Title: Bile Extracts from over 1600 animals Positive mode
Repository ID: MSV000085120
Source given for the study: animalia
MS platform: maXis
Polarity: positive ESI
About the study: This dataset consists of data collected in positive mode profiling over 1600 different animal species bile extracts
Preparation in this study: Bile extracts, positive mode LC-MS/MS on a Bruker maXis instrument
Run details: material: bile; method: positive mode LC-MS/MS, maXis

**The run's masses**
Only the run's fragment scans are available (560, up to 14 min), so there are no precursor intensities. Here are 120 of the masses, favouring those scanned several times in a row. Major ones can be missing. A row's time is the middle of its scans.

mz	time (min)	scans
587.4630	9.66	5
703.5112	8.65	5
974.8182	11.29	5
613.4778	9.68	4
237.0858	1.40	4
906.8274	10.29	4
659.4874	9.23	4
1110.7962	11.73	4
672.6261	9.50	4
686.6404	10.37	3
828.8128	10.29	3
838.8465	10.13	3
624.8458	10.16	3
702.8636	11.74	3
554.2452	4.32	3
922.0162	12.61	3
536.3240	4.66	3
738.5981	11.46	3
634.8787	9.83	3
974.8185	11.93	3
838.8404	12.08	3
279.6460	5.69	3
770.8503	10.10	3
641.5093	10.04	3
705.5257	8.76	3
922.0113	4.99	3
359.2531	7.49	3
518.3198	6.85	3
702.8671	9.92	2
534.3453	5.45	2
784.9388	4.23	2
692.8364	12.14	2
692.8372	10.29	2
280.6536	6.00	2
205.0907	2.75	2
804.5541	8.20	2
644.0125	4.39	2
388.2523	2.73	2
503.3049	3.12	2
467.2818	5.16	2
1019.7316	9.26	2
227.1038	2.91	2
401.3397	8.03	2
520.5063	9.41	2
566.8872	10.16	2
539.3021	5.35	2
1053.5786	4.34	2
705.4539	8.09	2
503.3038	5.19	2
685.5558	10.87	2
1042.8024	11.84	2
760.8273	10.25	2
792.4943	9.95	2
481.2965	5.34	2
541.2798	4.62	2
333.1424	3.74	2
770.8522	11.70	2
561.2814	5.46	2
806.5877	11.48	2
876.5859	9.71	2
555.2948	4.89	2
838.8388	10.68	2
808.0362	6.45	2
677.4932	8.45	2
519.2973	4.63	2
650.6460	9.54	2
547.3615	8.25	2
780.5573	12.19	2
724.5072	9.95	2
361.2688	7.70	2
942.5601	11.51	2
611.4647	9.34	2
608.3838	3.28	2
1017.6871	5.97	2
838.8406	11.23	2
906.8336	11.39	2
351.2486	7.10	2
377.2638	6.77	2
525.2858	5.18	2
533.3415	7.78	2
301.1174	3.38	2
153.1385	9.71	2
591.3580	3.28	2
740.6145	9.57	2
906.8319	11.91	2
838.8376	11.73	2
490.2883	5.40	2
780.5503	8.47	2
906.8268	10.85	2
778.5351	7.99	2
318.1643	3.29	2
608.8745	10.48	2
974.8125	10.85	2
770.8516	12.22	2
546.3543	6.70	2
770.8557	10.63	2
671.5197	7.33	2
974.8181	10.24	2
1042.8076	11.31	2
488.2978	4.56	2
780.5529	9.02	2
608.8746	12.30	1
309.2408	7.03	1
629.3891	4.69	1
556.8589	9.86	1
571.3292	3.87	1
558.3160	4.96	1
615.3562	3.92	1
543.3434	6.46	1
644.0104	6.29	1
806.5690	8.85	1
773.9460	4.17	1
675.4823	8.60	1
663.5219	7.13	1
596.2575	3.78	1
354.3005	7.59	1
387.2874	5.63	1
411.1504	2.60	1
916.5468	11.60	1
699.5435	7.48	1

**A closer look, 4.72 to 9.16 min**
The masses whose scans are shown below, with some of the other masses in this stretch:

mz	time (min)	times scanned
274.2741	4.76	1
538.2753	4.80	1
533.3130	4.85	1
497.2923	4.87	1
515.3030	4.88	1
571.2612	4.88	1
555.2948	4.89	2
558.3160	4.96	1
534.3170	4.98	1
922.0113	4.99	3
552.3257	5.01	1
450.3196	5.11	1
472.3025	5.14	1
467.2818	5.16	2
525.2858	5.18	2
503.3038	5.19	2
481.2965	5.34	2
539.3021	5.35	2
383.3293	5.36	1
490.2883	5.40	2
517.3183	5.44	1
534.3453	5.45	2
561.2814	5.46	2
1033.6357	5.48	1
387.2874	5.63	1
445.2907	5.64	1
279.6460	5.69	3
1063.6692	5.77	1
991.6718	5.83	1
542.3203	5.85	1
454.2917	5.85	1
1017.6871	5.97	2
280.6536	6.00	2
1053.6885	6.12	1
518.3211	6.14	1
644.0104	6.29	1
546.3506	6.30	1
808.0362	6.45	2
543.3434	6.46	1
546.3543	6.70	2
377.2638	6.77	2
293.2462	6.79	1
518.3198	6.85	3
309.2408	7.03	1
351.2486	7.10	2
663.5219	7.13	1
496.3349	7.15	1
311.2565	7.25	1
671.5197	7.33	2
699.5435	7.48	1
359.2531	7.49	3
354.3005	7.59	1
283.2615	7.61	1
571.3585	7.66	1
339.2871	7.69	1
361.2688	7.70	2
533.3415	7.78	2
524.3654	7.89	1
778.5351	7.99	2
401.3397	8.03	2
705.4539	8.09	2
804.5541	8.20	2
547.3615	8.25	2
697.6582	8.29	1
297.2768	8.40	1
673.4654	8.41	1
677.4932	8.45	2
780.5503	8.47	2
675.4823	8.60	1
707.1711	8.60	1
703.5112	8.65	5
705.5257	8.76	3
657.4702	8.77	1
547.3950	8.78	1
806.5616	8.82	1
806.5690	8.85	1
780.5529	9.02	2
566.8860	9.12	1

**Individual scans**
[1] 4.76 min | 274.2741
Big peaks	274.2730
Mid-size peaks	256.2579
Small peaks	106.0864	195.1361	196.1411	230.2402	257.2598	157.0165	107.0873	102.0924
Best ion formula, uncertain: C16H36NO2+.

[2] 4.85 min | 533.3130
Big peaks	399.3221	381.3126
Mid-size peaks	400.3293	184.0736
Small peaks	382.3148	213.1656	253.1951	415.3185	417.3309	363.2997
Ion formula C27H49O8S+; adduct and structure open. A better scan would help confirm this. Much of the strong signal is not assigned to this ion.

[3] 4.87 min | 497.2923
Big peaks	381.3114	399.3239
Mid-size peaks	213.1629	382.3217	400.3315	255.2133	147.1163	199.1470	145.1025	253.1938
Ion formula C27H45O6S+; adduct and structure open. (p = 1.00). Class: Steroids and steroid derivatives.
Annotated peaks:
  147.1163 = C11H15+
  199.1470 = C15H19+
  213.1629 = C16H21+
  253.1938 = C19H25+
  255.2133 = C16H31S+
  399.3239 = C27H43O2+ (H2O4S lost)
  400.3315 = C27H44O2+•

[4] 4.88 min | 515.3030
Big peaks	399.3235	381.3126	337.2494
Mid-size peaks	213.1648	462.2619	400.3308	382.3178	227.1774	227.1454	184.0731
Ion formula C27H47O7S+; adduct and structure open. A better scan would help confirm this.

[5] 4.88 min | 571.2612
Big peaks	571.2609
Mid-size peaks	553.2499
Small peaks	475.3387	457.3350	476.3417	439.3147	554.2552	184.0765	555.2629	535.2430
Mass differences fit H2O to 553.2499.

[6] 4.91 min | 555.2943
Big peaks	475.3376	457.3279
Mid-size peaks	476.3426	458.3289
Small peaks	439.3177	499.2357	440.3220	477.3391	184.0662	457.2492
Ion C27H48NaO8S+, likely [M+Na]+ of C27H48O8S; structure open. A better scan would help confirm this. (p = 0.90).
Annotated peaks:
  439.3177 = C24H48NaO3S+
  457.3279 = C27H46NaO4+ (H2O4S lost)
  475.3376 = C27H48NaO5+ (SO3 lost)

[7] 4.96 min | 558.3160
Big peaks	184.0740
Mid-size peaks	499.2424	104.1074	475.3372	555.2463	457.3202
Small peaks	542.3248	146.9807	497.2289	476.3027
Best ion formula, uncertain: C28H49NO8P+.

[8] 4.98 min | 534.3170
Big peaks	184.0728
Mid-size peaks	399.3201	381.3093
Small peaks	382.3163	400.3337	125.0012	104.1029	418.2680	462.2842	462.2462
Best ion formula, uncertain: C26H49NO8P+. (p = 0.87). Class: Glycerophospholipids.
Annotated peaks:
  184.0728 = C5H15NO4P+
  418.2680 = C21H41NO5P+

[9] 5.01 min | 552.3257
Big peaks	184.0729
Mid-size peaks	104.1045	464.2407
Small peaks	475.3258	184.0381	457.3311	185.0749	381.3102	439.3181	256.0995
Ion C26H51NO9P+, likely [M+H]+ of C26H50NO9P; structure open. (p = 0.89). Class: Glycerophospholipids. A better scan would help confirm this.
Annotated peaks:
  184.0381 = C11H6NO2+
  184.0729 = C5H15NO4P+
  381.3102 = C20H46O4P+
  439.3181 = C22H48O6P+
  464.2407 = C21H39NO8P+ (C5H12O lost)

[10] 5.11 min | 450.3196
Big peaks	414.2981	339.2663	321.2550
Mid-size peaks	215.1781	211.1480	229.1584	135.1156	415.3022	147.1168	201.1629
[M+H]+ of C26H43NO5, probably Glycoursodeoxycholic acid, CC(CCC(=O)NCC(=O)O)C1CCC2C3C(O)CC4CC(O)CCC4(C)C3CCC12C. (p = 0.82). Class: Steroids and steroid derivatives.
Annotated peaks:
  135.1156 = C10H15+
  147.1168 = C11H15+
  201.1629 = C15H21+
  211.1480 = C16H19+
  215.1781 = C16H23+
  229.1584 = C16H21O+
  321.2550 = C24H33+
  339.2663 = C24H35O+
  414.2981 = C26H40NO3+ (2 H2O lost)
Chance of each structure for C26H43NO5 [M+H]+:
  Glycoursodeoxycholic acid, CC(CCC(=O)NCC(=O)O)C1CCC2C3C(O)CC4CC(O)CCC4(C)C3CCC12C: 0.82
  glycodeoxycholic acid, CC(CCC(=O)NCC(=O)O)C1CCC2C3CCC4CC(O)CCC4(C)C3CC(O)C12C: 0.03
  something else: 0.15

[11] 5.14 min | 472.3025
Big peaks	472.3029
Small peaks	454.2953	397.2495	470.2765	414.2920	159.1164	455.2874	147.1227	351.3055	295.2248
Elutes with scan 10, and the two masses fit one molecule, C26H43NO5, as [M+H]+ there and [M+Na]+ here. That would make the ion C26H43NNaO5+.

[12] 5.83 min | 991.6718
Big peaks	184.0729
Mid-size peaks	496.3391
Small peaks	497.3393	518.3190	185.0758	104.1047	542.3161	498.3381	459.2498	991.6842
Ion formula C48H101N2O14P2+; adduct and structure open. (p = 0.98). Class: Glycerophospholipids.
Annotated peaks:
  184.0729 = C5H15NO4P+

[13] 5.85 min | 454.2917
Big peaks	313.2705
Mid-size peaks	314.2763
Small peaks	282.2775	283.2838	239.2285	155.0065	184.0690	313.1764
[M+H]+ of LPE 16:0, C21H44NO7P (rule-based lipid annotation).
Annotated peaks:
  282.2775 = C18H36NO+

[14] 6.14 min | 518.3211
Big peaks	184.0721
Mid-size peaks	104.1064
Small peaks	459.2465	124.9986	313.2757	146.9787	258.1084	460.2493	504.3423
Ion formula C24H50NNaO7P+; adduct and structure open. (p = 1.00).
Annotated peaks:
  104.1064 = C5H14NO+
  459.2465 = C21H41NaO7P+ (C3H9N lost)

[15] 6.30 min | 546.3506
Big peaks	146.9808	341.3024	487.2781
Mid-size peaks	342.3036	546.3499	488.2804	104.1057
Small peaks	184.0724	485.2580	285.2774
C26H54NO7P, [M+Na]+: LPC 18:0 or an isomer (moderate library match). Class: lysophosphatidylcholine.
Annotated peaks:
  104.1057 = C5H14NO+
  146.9808 = C2H5NaO4P+
  341.3024 = C21H41O3+
  487.2781 = C23H45NaO7P+ (C3H9N lost)
  546.3499 = C26H54NNaO7P+ (precursor)

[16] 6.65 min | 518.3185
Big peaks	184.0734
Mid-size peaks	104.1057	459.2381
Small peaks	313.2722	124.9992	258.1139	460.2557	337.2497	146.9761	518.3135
Ion formula C24H50NNaO7P+; adduct and structure open. (p = 1.00). Class: Glycerophospholipids.
Annotated peaks:
  104.1057 = C5H14NO+
  313.2722 = C19H37O3+

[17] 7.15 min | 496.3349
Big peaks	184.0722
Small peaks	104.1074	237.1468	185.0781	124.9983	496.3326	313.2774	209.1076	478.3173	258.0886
Ion formula C24H51NO7P+; adduct and structure open. (p = 0.99). Class: Glycerophospholipids.
Annotated peaks:
  104.1074 = C5H14NO+
  184.0722 = C5H15NO4P+
  237.1468 = C14H21O3+
  496.3326 = C24H51NO7P+ (precursor)

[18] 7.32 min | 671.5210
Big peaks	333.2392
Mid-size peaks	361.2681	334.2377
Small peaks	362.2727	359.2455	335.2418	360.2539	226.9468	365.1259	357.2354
Best ion formula, uncertain: C40H72NaO6+. (p = 0.70).
Annotated peaks:
  333.2392 = C19H34NaO3+
  361.2681 = C21H38NaO3+

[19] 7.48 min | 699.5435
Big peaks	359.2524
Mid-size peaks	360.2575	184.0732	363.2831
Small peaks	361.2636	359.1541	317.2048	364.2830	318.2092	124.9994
Best ion formula, uncertain: C39H76N2O6P+.

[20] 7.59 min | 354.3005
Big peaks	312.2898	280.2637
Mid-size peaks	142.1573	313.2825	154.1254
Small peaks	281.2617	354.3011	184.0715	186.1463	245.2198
Best ion formula, uncertain: C21H40NO3+. (p = 0.89).
Annotated peaks:
  280.2637 = C18H34NO+ (C3H6O2 lost)
  312.2898 = C19H38NO2+ (C2H2O lost)
  354.3011 = C21H40NO3+ (precursor)

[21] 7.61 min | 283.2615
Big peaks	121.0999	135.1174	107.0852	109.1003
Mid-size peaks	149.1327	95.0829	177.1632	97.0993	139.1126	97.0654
Best ion formula, uncertain: C18H35O2+. A better scan would help confirm this. (p = 0.80).
Annotated peaks:
  97.0654 = C6H9O+
  107.0852 = C8H11+
  109.1003 = C8H13+
  121.0999 = C9H13+
  149.1327 = C11H17+

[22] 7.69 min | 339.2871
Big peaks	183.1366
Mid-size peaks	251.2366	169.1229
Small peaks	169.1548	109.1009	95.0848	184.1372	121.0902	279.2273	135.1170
Ranked ion formulas (unconfirmed): C21H39O3+ 0.26. By mass alone: 135.1170 C10H15+, 109.1009 C8H13+, 95.0848 C7H11+.

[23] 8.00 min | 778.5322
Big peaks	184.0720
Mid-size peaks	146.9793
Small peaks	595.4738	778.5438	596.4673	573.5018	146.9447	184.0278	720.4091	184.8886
Tentatively the lipid PC 36:6 (C44H76NO8P, [M+H]+). (p = 0.66).
Annotated peaks:
  184.0720 = C5H15NO4P+
  596.4673 = C38H62NO4+
  778.5438 = C44H77NO8P+ (precursor)

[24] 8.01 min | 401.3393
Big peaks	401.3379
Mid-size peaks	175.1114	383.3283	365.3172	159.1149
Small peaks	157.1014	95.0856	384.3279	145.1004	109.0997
Ion C27H45O2+, likely [M+H]+ of C27H44O2; structure open.

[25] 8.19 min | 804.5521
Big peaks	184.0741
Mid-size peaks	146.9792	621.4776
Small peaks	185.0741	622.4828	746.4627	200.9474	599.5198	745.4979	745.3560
Lipid PC 38:7 (C46H78NO8P, [M+H]+); chains and positions are not fixed. (p = 0.93).
Annotated peaks:
  622.4828 = C40H64NO4+

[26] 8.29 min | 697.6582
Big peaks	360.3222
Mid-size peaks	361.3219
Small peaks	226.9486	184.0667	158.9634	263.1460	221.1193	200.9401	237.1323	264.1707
Ion formula C44H86N2NaO2+; adduct and structure open. (p = 0.99).
Annotated peaks:
  360.3222 = C22H43NNaO+
  361.3219 = C23H41N2O+

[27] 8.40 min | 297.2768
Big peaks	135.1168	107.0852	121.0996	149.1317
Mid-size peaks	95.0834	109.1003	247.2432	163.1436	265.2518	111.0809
Best ion formula, uncertain: C19H37O2+. A better scan would help confirm this.

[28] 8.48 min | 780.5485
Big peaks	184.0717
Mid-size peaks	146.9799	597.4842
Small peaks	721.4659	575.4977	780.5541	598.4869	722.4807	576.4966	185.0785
Best ion formula, uncertain: C42H80NNaO8P+. (p = 0.62). Class: Glycerophospholipids.
Annotated peaks:
  575.4977 = C35H68NaO4+

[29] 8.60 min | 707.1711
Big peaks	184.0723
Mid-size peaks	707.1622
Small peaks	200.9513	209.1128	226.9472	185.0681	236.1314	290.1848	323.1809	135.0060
Reads as siloxane background ion. A better scan would help confirm this. (p = 0.91)

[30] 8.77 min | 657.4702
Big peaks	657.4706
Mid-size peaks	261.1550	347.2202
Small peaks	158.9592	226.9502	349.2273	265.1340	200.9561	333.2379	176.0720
Best ion formula, uncertain: C38H66NaO7+. A better scan would help confirm this.

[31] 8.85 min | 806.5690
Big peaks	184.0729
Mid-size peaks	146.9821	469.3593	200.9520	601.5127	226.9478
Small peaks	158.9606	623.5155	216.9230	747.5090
Ion C46H81NO8P+, likely [M+H]+ of C46H80NO8P; structure open. (p = 0.80). Class: Glycerophospholipids.
Annotated peaks:
  184.0729 = C5H15NO4P+

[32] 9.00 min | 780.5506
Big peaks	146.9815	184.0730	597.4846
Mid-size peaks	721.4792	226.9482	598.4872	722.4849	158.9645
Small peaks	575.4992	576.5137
Best ion formula, uncertain: C44H79NO8P+. (p = 0.58).
Annotated peaks:
  184.0730 = C5H15NO4P+
  575.4992 = C37H67O4+
  576.5137 = C40H66NO+
  721.4792 = C41H70O8P+ (C3H9N lost)
  722.4849 = C41H71O8P+•

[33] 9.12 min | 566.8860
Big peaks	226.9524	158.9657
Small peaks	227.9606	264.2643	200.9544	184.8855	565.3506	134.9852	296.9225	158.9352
Reads as salt cluster ion. (p = 0.80)

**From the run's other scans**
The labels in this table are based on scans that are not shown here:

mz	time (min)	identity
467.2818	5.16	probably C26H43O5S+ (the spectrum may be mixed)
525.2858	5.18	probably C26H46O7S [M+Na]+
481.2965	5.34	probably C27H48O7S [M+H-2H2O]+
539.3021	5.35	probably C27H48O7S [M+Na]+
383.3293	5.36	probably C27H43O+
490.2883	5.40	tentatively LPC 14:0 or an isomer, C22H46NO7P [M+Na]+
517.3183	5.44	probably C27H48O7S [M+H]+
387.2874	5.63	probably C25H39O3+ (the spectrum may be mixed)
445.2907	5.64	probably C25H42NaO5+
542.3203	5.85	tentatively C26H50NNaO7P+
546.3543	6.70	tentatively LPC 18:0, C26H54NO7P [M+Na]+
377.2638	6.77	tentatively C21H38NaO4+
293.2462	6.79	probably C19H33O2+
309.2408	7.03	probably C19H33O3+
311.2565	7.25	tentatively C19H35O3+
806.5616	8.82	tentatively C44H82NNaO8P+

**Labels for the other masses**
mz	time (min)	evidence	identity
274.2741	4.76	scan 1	tentatively C16H36NO2+
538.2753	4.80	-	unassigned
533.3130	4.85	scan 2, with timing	probably [M+H]+ of the molecule that gives 555.2948 (C27H48O8S)
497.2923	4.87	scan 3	C27H45O6S+
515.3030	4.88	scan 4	probably C27H47O7S+
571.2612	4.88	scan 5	unassigned
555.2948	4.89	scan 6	probably C27H48O8S [M+Na]+
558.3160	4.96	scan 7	tentatively C28H49NO8P+
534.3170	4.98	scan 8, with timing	probably [M+H-H2O]+ of the molecule that gives 552.3257 (C26H50NO9P)
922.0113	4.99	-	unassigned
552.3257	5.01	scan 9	probably C26H50NO9P [M+H]+
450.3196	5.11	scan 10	likely Glycoursodeoxycholic acid, C26H43NO5 [M+H]+
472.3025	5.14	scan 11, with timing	probably [M+Na]+ of the molecule that gives 450.3196 (likely Glycoursodeoxycholic acid)
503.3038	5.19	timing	probably [M+H]+ of the molecule that gives 525.2858 (C26H46O7S)
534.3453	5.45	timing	probably [M+NH4]+ of the molecule that gives 517.3183 (C27H48O7S)
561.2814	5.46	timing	probably [M+2Na-H]+ of the molecule that gives 517.3183 (C27H48O7S)
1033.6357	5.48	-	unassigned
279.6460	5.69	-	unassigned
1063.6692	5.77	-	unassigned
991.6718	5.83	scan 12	C48H101N2O14P2+
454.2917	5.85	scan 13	LPE 16:0, C21H44NO7P [M+H]+
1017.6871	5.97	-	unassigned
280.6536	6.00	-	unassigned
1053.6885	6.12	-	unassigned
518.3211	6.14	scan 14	C24H50NNaO7P+
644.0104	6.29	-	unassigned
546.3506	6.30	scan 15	tentatively LPC 18:0 or an isomer, C26H54NO7P [M+Na]+
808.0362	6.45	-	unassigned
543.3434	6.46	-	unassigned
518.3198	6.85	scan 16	C24H50NNaO7P+
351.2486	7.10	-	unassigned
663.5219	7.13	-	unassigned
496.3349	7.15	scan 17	C24H51NO7P+
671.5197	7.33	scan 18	tentatively C40H72NaO6+
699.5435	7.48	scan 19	tentatively C39H76N2O6P+
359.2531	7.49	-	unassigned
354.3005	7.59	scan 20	tentatively C21H40NO3+
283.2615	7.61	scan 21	tentatively C18H35O2+
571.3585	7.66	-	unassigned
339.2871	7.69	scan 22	unassigned
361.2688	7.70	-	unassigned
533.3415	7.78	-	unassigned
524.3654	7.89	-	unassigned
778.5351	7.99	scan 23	tentatively PC 36:6, C44H76NO8P [M+H]+
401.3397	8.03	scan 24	probably C27H44O2 [M+H]+
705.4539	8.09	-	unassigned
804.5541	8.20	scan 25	PC 38:7, C46H78NO8P [M+H]+
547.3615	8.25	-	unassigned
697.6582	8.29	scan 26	C44H86N2NaO2+
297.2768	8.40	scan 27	tentatively C19H37O2+
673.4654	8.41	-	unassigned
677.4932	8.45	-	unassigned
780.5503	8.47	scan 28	tentatively C42H80NNaO8P+
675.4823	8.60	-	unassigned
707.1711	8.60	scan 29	probably a siloxane background ion
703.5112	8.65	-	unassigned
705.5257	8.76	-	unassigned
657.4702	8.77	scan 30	tentatively C38H66NaO7+
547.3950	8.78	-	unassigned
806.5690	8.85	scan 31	probably C46H80NO8P [M+H]+
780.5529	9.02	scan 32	tentatively C44H79NO8P+
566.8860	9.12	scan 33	probably a salt cluster ion

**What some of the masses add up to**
- At 4.89 min, 2 masses probably come from one molecule, C27H48O8S: 555.2948 [M+Na]+ and 533.3130 [M+H]+.
- At 5.01 min, 2 masses probably come from one molecule, C26H50NO9P: 552.3257 [M+H]+ and 534.3170 [M+H-H2O]+.
- At 5.11 min, 2 masses probably come from one molecule, likely Glycoursodeoxycholic acid (C26H43NO5): 450.3196 [M+H]+ and 472.3025 [M+Na]+.
- At 5.18 min, 2 masses probably come from one molecule, C26H46O7S: 525.2858 [M+Na]+ and 503.3038 [M+H]+.
- At 5.44 min, 3 masses probably come from one molecule, C27H48O7S: 517.3183 [M+H]+, 534.3453 [M+NH4]+ and 561.2814 [M+2Na-H]+.